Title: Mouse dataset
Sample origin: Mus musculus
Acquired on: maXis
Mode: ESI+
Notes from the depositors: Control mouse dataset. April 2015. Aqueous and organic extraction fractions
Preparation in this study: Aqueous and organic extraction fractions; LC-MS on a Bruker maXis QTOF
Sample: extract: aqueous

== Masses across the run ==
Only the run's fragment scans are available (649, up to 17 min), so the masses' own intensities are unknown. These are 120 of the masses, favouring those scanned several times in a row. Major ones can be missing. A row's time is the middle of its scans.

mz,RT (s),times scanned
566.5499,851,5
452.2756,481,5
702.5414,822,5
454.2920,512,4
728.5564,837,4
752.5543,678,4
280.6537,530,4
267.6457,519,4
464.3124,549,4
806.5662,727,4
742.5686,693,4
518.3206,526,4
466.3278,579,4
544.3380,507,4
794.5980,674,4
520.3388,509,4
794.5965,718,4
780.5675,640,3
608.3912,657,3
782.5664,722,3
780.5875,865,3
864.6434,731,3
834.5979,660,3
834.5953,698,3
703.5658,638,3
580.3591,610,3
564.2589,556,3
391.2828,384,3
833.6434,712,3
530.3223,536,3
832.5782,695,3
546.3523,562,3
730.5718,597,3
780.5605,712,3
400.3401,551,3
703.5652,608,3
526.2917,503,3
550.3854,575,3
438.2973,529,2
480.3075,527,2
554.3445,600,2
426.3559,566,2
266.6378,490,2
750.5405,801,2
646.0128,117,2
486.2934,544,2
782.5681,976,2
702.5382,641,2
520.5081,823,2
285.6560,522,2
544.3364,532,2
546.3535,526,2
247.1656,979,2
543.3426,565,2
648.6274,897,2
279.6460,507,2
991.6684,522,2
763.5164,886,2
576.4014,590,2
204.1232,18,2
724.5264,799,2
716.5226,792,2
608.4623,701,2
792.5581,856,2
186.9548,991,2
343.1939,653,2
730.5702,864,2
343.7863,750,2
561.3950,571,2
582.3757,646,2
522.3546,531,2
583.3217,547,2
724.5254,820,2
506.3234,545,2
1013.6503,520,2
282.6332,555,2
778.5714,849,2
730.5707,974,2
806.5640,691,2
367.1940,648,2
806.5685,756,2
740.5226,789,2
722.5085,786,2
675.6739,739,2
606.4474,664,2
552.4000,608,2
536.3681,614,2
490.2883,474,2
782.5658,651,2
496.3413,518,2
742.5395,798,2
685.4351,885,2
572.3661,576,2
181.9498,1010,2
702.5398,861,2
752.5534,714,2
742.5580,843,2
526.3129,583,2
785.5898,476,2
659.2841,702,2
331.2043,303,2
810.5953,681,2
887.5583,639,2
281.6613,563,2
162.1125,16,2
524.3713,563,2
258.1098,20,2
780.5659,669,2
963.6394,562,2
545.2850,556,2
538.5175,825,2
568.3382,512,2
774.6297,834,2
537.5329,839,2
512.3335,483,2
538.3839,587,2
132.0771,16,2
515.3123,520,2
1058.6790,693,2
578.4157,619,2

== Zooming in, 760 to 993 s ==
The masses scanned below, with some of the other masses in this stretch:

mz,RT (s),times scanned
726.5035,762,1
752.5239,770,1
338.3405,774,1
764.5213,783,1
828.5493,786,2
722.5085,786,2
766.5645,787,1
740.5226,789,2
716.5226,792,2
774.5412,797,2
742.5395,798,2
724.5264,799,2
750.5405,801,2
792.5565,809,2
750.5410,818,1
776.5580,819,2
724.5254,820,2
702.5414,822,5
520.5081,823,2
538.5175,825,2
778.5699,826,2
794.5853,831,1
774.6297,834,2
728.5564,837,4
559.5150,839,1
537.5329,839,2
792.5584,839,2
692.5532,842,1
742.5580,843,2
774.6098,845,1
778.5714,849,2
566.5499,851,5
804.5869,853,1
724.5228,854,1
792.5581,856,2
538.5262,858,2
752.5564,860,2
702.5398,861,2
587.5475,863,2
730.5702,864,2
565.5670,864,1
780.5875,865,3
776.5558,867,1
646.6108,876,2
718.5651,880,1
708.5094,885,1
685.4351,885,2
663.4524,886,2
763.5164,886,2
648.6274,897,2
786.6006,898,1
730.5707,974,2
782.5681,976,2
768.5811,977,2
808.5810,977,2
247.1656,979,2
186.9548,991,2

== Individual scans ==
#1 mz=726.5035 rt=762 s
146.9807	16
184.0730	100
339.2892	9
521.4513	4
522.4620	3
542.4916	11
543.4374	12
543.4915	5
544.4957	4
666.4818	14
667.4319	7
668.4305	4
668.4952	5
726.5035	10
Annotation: A weak lead: PC 32:4, C40H72NO8P, [M+H]+. Estimated probability 0.69.
Peaks:
- 339.2892 C21H39O3+
- 542.4916 C36H64NO2+
- 543.4374 C35H59O4+
- 666.4818 C38H69NO6P+ loss of C2H4O2
- 667.4319 C37H64O8P+ loss of C3H9N
- 668.4952 C38H71NO6P+ loss of C2H2O2
- 726.5035 C40H73NO8P+ (precursor)

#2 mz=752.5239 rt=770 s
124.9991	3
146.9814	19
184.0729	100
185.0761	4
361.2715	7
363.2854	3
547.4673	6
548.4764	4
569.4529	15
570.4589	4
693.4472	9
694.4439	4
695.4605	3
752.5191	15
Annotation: Best ion formula, uncertain: C42H75NO8P+. Estimated probability 0.50.
Peaks:
- 361.2715 C23H37O3+
- 547.4673 C35H63O4+
- 548.4764 C31H67NO4P+
- 693.4472 C39H66O8P+ loss of C3H9N
- 752.5191 C42H75NO8P+ (precursor)

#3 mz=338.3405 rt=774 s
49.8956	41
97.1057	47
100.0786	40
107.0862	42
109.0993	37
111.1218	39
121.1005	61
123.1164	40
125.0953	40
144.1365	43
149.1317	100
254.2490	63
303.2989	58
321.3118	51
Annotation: Composition C22H44NO+; not identified further. Much of the strong signal is not assigned to this ion.

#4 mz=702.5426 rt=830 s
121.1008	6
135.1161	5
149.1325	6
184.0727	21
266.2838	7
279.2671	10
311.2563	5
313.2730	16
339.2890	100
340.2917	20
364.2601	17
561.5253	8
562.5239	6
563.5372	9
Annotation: Composition C39H77NO7P+; not identified further. Estimated probability 1.00.
Peaks:
- 121.1008 C9H13+
- 135.1161 C10H15+
- 149.1325 C11H17+
- 266.2838 C18H36N+
- 279.2671 C19H35O+
- 311.2563 C19H35O3+
- 313.2730 C19H37O3+
- 339.2890 C21H39O3+
- 561.5253 C37H69O3+
- 563.5372 C37H71O3+

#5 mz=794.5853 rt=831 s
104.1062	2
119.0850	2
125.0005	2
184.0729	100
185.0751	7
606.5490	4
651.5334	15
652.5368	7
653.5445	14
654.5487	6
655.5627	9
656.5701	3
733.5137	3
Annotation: Best ion formula, uncertain: C42H85NO10P+. Estimated probability 0.65. Likely class: Glycerophospholipids.
Peaks:
- 651.5334 C36H76O7P+
- 653.5445 C36H78O7P+

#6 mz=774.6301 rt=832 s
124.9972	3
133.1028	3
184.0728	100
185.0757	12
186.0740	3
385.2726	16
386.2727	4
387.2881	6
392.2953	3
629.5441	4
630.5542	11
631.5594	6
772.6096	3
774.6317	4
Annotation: Level 3: C44H88NO7P | [M+H]+ | PC O-36:1 or isomer. Sum composition; the individual chains are not resolved.

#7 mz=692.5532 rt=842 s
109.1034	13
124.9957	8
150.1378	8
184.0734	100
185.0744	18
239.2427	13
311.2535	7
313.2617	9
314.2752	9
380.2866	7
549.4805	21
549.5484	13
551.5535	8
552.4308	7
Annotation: C38H79NO7P+; most likely C38H78NO7P as [M+H]+. No structure assigned. Estimated probability 0.76.

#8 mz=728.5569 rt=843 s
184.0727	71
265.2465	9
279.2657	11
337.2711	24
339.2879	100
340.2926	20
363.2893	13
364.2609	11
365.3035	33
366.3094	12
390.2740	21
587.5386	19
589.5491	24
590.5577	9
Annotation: Composition C41H79NO7P+; not identified further. Estimated probability 0.98. Likely class: Glycerophospholipids.
Peaks:
- 279.2657 C19H35O+
- 337.2711 C21H37O3+
- 339.2879 C21H39O3+
- 363.2893 C23H39O3+
- 365.3035 C23H41O3+
- 390.2740 C20H41NO4P+
- 587.5386 C39H71O3+

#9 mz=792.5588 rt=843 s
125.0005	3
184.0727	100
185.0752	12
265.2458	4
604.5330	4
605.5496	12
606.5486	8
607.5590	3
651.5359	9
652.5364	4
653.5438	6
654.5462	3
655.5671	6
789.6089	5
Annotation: Composition C45H79NO8P+; not identified further. Estimated probability 0.97.
Peaks:
- 605.5496 C39H73O4+
- 651.5359 C43H71O4+
- 655.5671 C43H75O4+

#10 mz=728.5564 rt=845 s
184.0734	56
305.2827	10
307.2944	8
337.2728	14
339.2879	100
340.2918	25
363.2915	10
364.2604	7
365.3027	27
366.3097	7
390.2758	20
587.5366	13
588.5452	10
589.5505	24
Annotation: Composition C41H79NO7P+; not identified further. Estimated probability 0.98. Likely class: Glycerophospholipids.
Peaks:
- 305.2827 C21H37O+
- 337.2728 C21H37O3+
- 339.2879 C21H39O3+
- 365.3027 C23H41O3+
- 366.3097 C19H45NO3P+
- 587.5366 C39H71O3+
- 588.5452 C35H75NO3P+

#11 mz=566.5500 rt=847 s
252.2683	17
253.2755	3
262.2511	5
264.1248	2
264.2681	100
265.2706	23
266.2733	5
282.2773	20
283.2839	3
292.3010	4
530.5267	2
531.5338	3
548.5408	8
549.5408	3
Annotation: Level 3: Cer 18:1;O2/18:0 | C36H71NO3 | [M+H]+.
Peaks:
- 252.2683 C17H34N+
- 262.2511 C18H32N+
- 264.2681 C18H34N+
- 282.2773 C18H36NO+
- 548.5408 C36H70NO2+ loss of H2O

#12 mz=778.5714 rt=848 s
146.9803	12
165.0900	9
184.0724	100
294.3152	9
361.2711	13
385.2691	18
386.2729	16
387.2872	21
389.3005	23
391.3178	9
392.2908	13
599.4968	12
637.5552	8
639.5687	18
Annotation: Best ion formula, uncertain: C45H81NO7P+. Estimated probability 0.79.
Peaks:
- 165.0900 C10H13O2+
- 294.3152 C20H40N+
- 361.2711 C23H37O3+
- 385.2691 C18H42O6P+
- 387.2872 C25H39O3+
- 391.3178 C25H43O3+
- 392.2908 C20H43NO4P+
- 637.5552 C43H73O3+
- 639.5687 C43H75O3+

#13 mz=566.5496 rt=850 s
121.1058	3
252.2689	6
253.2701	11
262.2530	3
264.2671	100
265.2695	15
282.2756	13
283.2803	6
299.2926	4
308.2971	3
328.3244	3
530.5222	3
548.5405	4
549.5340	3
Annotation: Level 3: Cer 18:1;O2/18:0 | C36H71NO3 | [M+H]+.
Peaks:
- 252.2689 C17H34N+
- 264.2671 C18H34N+
- 548.5405 C36H70NO2+ loss of H2O

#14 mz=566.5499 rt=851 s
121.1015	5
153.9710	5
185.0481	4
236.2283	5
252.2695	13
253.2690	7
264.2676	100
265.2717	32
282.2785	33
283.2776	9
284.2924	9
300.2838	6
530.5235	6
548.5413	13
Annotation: Lipid: Cer 18:1;O2/18:0 (C36H71NO3, [M+H]+).
Peaks:
- 121.1015 C9H13+
- 252.2695 C17H34N+
- 264.2676 C18H34N+
- 282.2785 C18H36NO+
- 284.2924 C18H38NO+
- 548.5413 C36H70NO2+ loss of H2O

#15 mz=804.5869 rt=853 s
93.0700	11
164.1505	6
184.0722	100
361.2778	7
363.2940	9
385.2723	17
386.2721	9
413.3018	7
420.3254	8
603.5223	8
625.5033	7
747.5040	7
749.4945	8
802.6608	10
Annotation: Best ion formula, uncertain: C47H83NO7P+. Estimated probability 0.80.
Peaks:
- 93.0700 C7H9+

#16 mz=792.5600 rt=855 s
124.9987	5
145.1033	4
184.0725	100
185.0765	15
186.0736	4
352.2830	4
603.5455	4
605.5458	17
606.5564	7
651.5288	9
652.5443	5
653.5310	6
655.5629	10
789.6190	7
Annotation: Probably PE 40:6, C45H78NO8P, as [M+H]+. Estimated probability 0.89.
Peaks:
- 124.9987 C2H6O4P+
- 352.2830 C21H38NO3+
- 605.5458 C39H73O4+
- 652.5443 C39H75NO4P+
- 655.5629 C43H75O4+

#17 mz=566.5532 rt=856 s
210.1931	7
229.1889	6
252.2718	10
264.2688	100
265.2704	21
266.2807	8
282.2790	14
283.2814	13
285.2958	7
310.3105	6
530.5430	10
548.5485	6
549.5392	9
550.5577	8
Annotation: A weak lead: Cer 36:1;O2, C36H71NO3, [M+H]+. Estimated probability 0.66.
Peaks:
- 264.2688 C18H34N+
- 282.2790 C18H36NO+
- 310.3105 C20H40NO+

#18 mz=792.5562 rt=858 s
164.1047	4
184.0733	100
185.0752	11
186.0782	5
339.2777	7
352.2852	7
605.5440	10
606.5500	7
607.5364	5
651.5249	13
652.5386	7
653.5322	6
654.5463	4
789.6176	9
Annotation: Composition C45H79NO8P+; not identified further. Estimated probability 0.97.
Peaks:
- 352.2852 C21H38NO3+

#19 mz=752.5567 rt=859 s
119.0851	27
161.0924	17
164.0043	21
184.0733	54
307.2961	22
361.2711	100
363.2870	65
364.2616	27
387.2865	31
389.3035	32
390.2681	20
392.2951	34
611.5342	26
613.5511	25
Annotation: Composition C43H79NO7P+; not identified further. Estimated probability 0.98. Likely class: Glycerophospholipids.
Peaks:
- 119.0851 C9H11+
- 361.2711 C23H37O3+
- 363.2870 C23H39O3+
- 387.2865 C25H39O3+
- 389.3035 C25H41O3+
- 392.2951 C27H38NO+
- 613.5511 C41H73O3+

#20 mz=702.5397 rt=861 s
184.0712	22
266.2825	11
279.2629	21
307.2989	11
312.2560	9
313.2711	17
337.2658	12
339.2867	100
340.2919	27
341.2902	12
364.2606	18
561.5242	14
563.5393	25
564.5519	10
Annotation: Composition C39H77NO7P+; not identified further. Estimated probability 0.98.
Peaks:
- 266.2825 C18H36N+
- 307.2989 C21H39O+
- 313.2711 C19H37O3+
- 339.2867 C21H39O3+
- 561.5242 C37H69O3+
- 563.5393 C37H71O3+

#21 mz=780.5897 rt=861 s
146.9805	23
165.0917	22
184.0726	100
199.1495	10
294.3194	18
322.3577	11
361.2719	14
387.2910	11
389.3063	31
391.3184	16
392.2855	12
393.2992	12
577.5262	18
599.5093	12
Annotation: Best ion formula, uncertain: C45H83NO7P+. Estimated probability 0.77.
Peaks:
- 165.0917 C10H13O2+
- 361.2719 C23H37O3+
- 389.3063 C25H41O3+
- 391.3184 C25H43O3+
- 393.2992 C24H41O4+
- 577.5262 C34H74O4P+

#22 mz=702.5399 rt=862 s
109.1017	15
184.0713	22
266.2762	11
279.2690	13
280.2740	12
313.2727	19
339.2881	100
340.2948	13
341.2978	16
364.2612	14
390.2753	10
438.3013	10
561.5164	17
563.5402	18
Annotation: Composition C39H77NO7P+; not identified further. Estimated probability 0.97.
Peaks:
- 109.1017 C8H13+
- 279.2690 C19H35O+
- 313.2727 C19H37O3+
- 339.2881 C21H39O3+
- 390.2753 C20H41NO4P+
- 563.5402 C37H71O3+

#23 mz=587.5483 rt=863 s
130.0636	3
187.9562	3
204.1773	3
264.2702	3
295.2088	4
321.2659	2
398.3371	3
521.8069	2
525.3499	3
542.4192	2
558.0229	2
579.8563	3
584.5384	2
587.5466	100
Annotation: Best ion formula, uncertain: C36H72N2NaO2+. This ion alone may not settle the call.

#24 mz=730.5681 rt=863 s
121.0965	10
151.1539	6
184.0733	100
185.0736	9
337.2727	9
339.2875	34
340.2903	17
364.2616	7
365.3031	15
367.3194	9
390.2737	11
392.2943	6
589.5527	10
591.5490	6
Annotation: Best ion formula, uncertain: C41H81NO7P+. Estimated probability 0.76.
Peaks:
- 337.2727 C21H37O3+
- 339.2875 C21H39O3+
- 365.3031 C23H41O3+
- 367.3194 C23H43O3+
- 390.2737 C20H41NO4P+
- 589.5527 C39H73O3+

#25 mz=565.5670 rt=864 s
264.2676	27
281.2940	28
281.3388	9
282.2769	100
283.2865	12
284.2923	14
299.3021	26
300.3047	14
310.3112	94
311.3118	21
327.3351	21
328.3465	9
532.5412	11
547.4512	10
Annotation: Best ion formula, uncertain: C36H73N2O2+. Estimated probability 0.56.
Peaks:
- 264.2676 C18H34N+
- 281.2940 C18H37N2+
- 282.2769 C18H36NO+
- 284.2923 C18H38NO+
- 310.3112 C20H40NO+
- 327.3351 C20H43N2O+
Candidates for C36H72N2O2 [M+H]+, with the chance of each:
- N-[2-(hexadecanoylamino)ethyl]octadecanamide, CCCCCCCCCCCCCCCCCC(=O)NCCNC(=O)CCCCCCCCCCCCCCC, p=0.34
- N-[4-(hexadecanoylamino)butyl]hexadecanamide, CCCCCCCCCCCCCCCC(=O)NCCCCNC(=O)CCCCCCCCCCCCCCC, p=0.05
- something else, p=0.61

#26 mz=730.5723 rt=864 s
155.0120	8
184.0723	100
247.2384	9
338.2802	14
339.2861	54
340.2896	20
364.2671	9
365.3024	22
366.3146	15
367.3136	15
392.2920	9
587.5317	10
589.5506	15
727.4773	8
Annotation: Composition C41H81NO7P+; not identified further. Estimated probability 0.98. Likely class: Glycerophospholipids.
Peaks:
- 338.2802 C17H41NO3P+
- 339.2861 C21H39O3+
- 365.3024 C23H41O3+
- 589.5506 C39H73O3+

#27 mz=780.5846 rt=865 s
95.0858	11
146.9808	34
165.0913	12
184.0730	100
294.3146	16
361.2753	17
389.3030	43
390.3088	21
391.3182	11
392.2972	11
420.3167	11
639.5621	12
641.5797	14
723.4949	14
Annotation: Best ion formula, uncertain: C45H83NO7P+. Estimated probability 0.66.
Peaks:
- 95.0858 C7H11+
- 165.0913 C10H13O2+
- 294.3146 C20H40N+
- 389.3030 C25H41O3+
- 391.3182 C25H43O3+

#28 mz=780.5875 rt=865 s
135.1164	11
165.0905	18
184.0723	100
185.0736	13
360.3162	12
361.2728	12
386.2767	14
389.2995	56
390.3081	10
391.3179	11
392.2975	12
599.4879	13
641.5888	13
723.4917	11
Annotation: C45H83NO7P+; most likely C45H82NO7P as [M+H]+. No structure assigned. Estimated probability 0.76.
Peaks:
- 135.1164 C10H15+
- 165.0905 C10H13O2+
- 361.2728 C23H37O3+
- 391.3179 C25H43O3+
- 641.5888 C43H77O3+

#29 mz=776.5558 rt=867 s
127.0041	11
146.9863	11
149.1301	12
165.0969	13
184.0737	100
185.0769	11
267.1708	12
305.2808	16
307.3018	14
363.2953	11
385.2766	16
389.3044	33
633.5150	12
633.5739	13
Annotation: Best ion formula, uncertain: C45H79NO7P+. Estimated probability 0.73.
Peaks:
- 267.1708 C12H28O4P+
- 385.2766 C28H35N+•
- 389.3044 C25H41O3+

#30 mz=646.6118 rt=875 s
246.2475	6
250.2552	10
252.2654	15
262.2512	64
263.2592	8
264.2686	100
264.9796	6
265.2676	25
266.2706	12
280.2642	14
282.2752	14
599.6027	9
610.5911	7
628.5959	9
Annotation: C42H80NO3+; most likely C42H79NO3 as [M+H]+. No structure assigned. Estimated probability 0.87.
Peaks:
- 262.2512 C18H32N+
- 264.2686 C18H34N+
- 280.2642 C18H34NO+
- 610.5911 C42H76NO+ loss of 2 H2O

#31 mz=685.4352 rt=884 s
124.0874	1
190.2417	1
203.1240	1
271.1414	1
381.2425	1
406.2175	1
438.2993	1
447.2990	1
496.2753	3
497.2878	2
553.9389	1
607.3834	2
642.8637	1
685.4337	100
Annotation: Composition C42H63NaO4P+; not identified further. This ion alone may not settle the call.

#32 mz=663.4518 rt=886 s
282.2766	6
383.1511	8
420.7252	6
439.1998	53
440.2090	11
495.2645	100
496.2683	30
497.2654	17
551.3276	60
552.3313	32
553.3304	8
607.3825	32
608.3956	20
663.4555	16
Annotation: Likely Tris(2,4-di-tert-butylphenyl)phosphate, CC(C)(C)c1ccc(OP(=O)(Oc2ccc(C(C)(C)C)cc2C(C)(C)C)Oc2ccc(C(C)(C)C)cc2C(C)(C)C)c(C(C)(C)C)c1 (C42H63O4P, [M+H]+). Estimated probability 0.81.
Peaks:
- 439.1998 C26H32O4P+
- 440.2090 C26H33O4P+•
- 495.2645 C30H40O4P+
- 551.3276 C34H48O4P+
- 552.3313 C34H49O4P+•
- 608.3956 C38H57O4P+•
- 663.4555 C42H64O4P+ (precursor)
Candidates for C42H63O4P [M+H]+, with the chance of each:
- Tris(2,4-di-tert-butylphenyl)phosphate, CC(C)(C)c1ccc(OP(=O)(Oc2ccc(C(C)(C)C)cc2C(C)(C)C)Oc2ccc(C(C)(C)C)cc2C(C)(C)C)c(C(C)(C)C)c1, p=0.81
- something else, p=0.19

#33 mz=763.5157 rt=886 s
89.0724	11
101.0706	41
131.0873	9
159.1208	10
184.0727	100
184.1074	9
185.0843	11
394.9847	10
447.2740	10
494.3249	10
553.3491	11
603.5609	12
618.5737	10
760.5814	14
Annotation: Low-mass fragments fit 101.0706 C4H9N2O+.

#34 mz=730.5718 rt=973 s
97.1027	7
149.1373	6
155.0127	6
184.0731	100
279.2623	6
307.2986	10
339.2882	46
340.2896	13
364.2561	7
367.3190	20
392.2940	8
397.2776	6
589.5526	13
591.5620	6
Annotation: Composition C41H81NO7P+; not identified further. Estimated probability 0.96. Likely class: Glycerophospholipids.
Peaks:
- 307.2986 C21H39O+
- 339.2882 C21H39O3+
- 367.3190 C23H43O3+
- 589.5526 C39H73O3+

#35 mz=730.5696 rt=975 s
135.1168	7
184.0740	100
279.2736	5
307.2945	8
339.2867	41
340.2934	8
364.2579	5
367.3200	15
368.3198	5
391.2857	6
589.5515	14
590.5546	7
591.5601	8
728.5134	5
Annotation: Best ion formula, uncertain: C41H81NO7P+. Estimated probability 0.59.
Peaks:
- 135.1168 C10H15+
- 339.2867 C21H39O3+
- 364.2579 C18H39NO4P+
- 367.3200 C23H43O3+
- 589.5515 C39H73O3+

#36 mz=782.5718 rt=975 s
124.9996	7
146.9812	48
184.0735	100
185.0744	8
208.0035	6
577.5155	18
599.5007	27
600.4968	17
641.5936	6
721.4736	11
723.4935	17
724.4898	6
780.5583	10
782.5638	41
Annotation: Composition C42H82NNaO8P+; not identified further. Estimated probability 1.00.
Peaks:
- 146.9812 C2H5NaO4P+
- 600.4968 C36H67NNaO4+
- 723.4935 C39H73NaO8P+ loss of C3H9N
- 724.4898 C38H72NNaO8P+ loss of C4H10

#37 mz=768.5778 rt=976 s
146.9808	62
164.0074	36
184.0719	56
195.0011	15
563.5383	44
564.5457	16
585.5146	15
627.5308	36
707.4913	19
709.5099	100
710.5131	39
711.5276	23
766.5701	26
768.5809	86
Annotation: Unassigned.

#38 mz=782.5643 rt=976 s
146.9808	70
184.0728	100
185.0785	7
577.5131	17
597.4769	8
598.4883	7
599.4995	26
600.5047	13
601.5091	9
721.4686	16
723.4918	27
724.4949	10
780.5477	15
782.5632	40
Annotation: Composition C42H82NNaO8P+; not identified further. Estimated probability 1.00.
Peaks:
- 146.9808 C2H5NaO4P+
- 598.4883 C33H70NNaO4P+
- 600.5047 C33H72NNaO4P+
- 723.4918 C39H73NaO8P+ loss of C3H9N
- 782.5632 C42H82NNaO8P+ (precursor)

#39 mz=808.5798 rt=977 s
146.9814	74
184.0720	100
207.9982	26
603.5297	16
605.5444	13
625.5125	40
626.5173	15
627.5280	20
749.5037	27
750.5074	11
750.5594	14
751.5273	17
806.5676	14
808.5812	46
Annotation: Best ion formula, uncertain: C44H84NNaO8P+. A better scan would help confirm this. Estimated probability 0.82.
Peaks:
- 146.9814 C2H5NaO4P+
- 207.9982 C3H8NNaO6P+
- 749.5037 C41H75NaO8P+ loss of C3H9N
- 750.5594 C44H79O7P+•
- 751.5273 C41H77NaO8P+ loss of C3H7N
- 808.5812 C44H84NNaO8P+ (precursor)

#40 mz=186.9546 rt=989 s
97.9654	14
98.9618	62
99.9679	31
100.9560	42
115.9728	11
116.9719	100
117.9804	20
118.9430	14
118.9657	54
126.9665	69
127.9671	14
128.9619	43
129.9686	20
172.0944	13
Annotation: Likely inorganic or metal-containing ion. Estimated probability 0.80.

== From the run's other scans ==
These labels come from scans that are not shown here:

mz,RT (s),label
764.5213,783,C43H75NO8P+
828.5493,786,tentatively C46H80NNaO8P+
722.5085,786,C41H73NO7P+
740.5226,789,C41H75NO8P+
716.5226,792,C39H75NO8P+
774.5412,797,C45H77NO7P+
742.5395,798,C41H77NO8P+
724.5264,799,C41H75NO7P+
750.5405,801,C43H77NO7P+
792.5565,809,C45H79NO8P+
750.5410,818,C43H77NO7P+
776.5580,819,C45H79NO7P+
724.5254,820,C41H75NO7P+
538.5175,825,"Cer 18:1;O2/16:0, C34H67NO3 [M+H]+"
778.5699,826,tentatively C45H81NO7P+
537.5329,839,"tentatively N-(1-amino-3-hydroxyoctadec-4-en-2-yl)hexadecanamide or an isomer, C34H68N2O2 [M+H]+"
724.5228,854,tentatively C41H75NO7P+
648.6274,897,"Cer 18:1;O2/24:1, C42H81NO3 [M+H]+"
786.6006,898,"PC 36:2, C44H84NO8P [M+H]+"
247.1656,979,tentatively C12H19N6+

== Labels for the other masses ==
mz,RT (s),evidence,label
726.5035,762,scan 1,"tentatively PC 32:4, C40H72NO8P [M+H]+"
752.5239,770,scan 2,tentatively C42H75NO8P+
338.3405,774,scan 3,probably C22H44NO+ (the spectrum may be mixed)
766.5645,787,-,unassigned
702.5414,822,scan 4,C39H77NO7P+
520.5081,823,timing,probably [M+H-H2O]+ of the molecule that gives 538.5175 (Cer 18:1;O2/16:0)
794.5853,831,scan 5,tentatively C42H85NO10P+
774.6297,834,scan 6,"tentatively PC O-36:1 or an isomer, C44H88NO7P [M+H]+"
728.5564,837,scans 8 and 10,C41H79NO7P+
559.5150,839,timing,probably [M+Na]+ of the molecule that gives 537.5329 (C34H68N2O2)
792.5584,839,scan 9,C45H79NO8P+
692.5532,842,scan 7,probably C38H78NO7P [M+H]+
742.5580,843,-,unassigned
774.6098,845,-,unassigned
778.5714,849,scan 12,tentatively C45H81NO7P+
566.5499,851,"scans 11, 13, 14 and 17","Cer 18:1;O2/18:0, C36H71NO3 [M+H]+"
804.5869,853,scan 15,tentatively C47H83NO7P+
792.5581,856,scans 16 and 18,"likely PE 40:6, C45H78NO8P [M+H]+"
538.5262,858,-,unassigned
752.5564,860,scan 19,C43H79NO7P+
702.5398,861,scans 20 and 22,C39H77NO7P+
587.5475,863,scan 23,tentatively C36H72N2NaO2+
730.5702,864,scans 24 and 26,tentatively C41H81NO7P+
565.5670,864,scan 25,tentatively C36H73N2O2+
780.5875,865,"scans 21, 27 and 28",probably C45H82NO7P [M+H]+
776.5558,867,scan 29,tentatively C45H79NO7P+
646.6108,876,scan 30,probably C42H79NO3 [M+H]+
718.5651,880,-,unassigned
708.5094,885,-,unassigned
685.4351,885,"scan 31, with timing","probably [M+Na]+ of the molecule that gives 663.4524 (likely Tris(2,4-di-tert-butylphenyl)phosphate), usually a lab contaminant"
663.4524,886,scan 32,"likely Tris(2,4-di-tert-butylphenyl)phosphate, C42H63O4P [M+H]+, usually a lab contaminant"
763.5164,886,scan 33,unassigned
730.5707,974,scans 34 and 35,C41H81NO7P+
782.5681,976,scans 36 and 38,C42H82NNaO8P+
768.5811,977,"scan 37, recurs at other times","unassigned (perhaps background, or a peak's tail)"
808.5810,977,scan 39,tentatively C44H84NNaO8P+
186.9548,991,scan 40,probably an inorganic or metal-containing ion

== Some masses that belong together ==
- At 825 s, 2 masses probably come from one molecule, Cer 18:1;O2/16:0 (C34H67NO3): 538.5175 [M+H]+ and 520.5081 [M+H-H2O]+.
- At 839 s, 2 masses probably come from one molecule, tentatively N-(1-amino-3-hydroxyoctadec-4-en-2-yl)hexadecanamide or an isomer (C34H68N2O2): 537.5329 [M+H]+ and 559.5150 [M+Na]+.
- At 886 s, 2 masses probably come from one molecule, likely Tris(2,4-di-tert-butylphenyl)phosphate (C42H63O4P), usually a lab contaminant: 663.4524 [M+H]+ and 685.4351 [M+Na]+.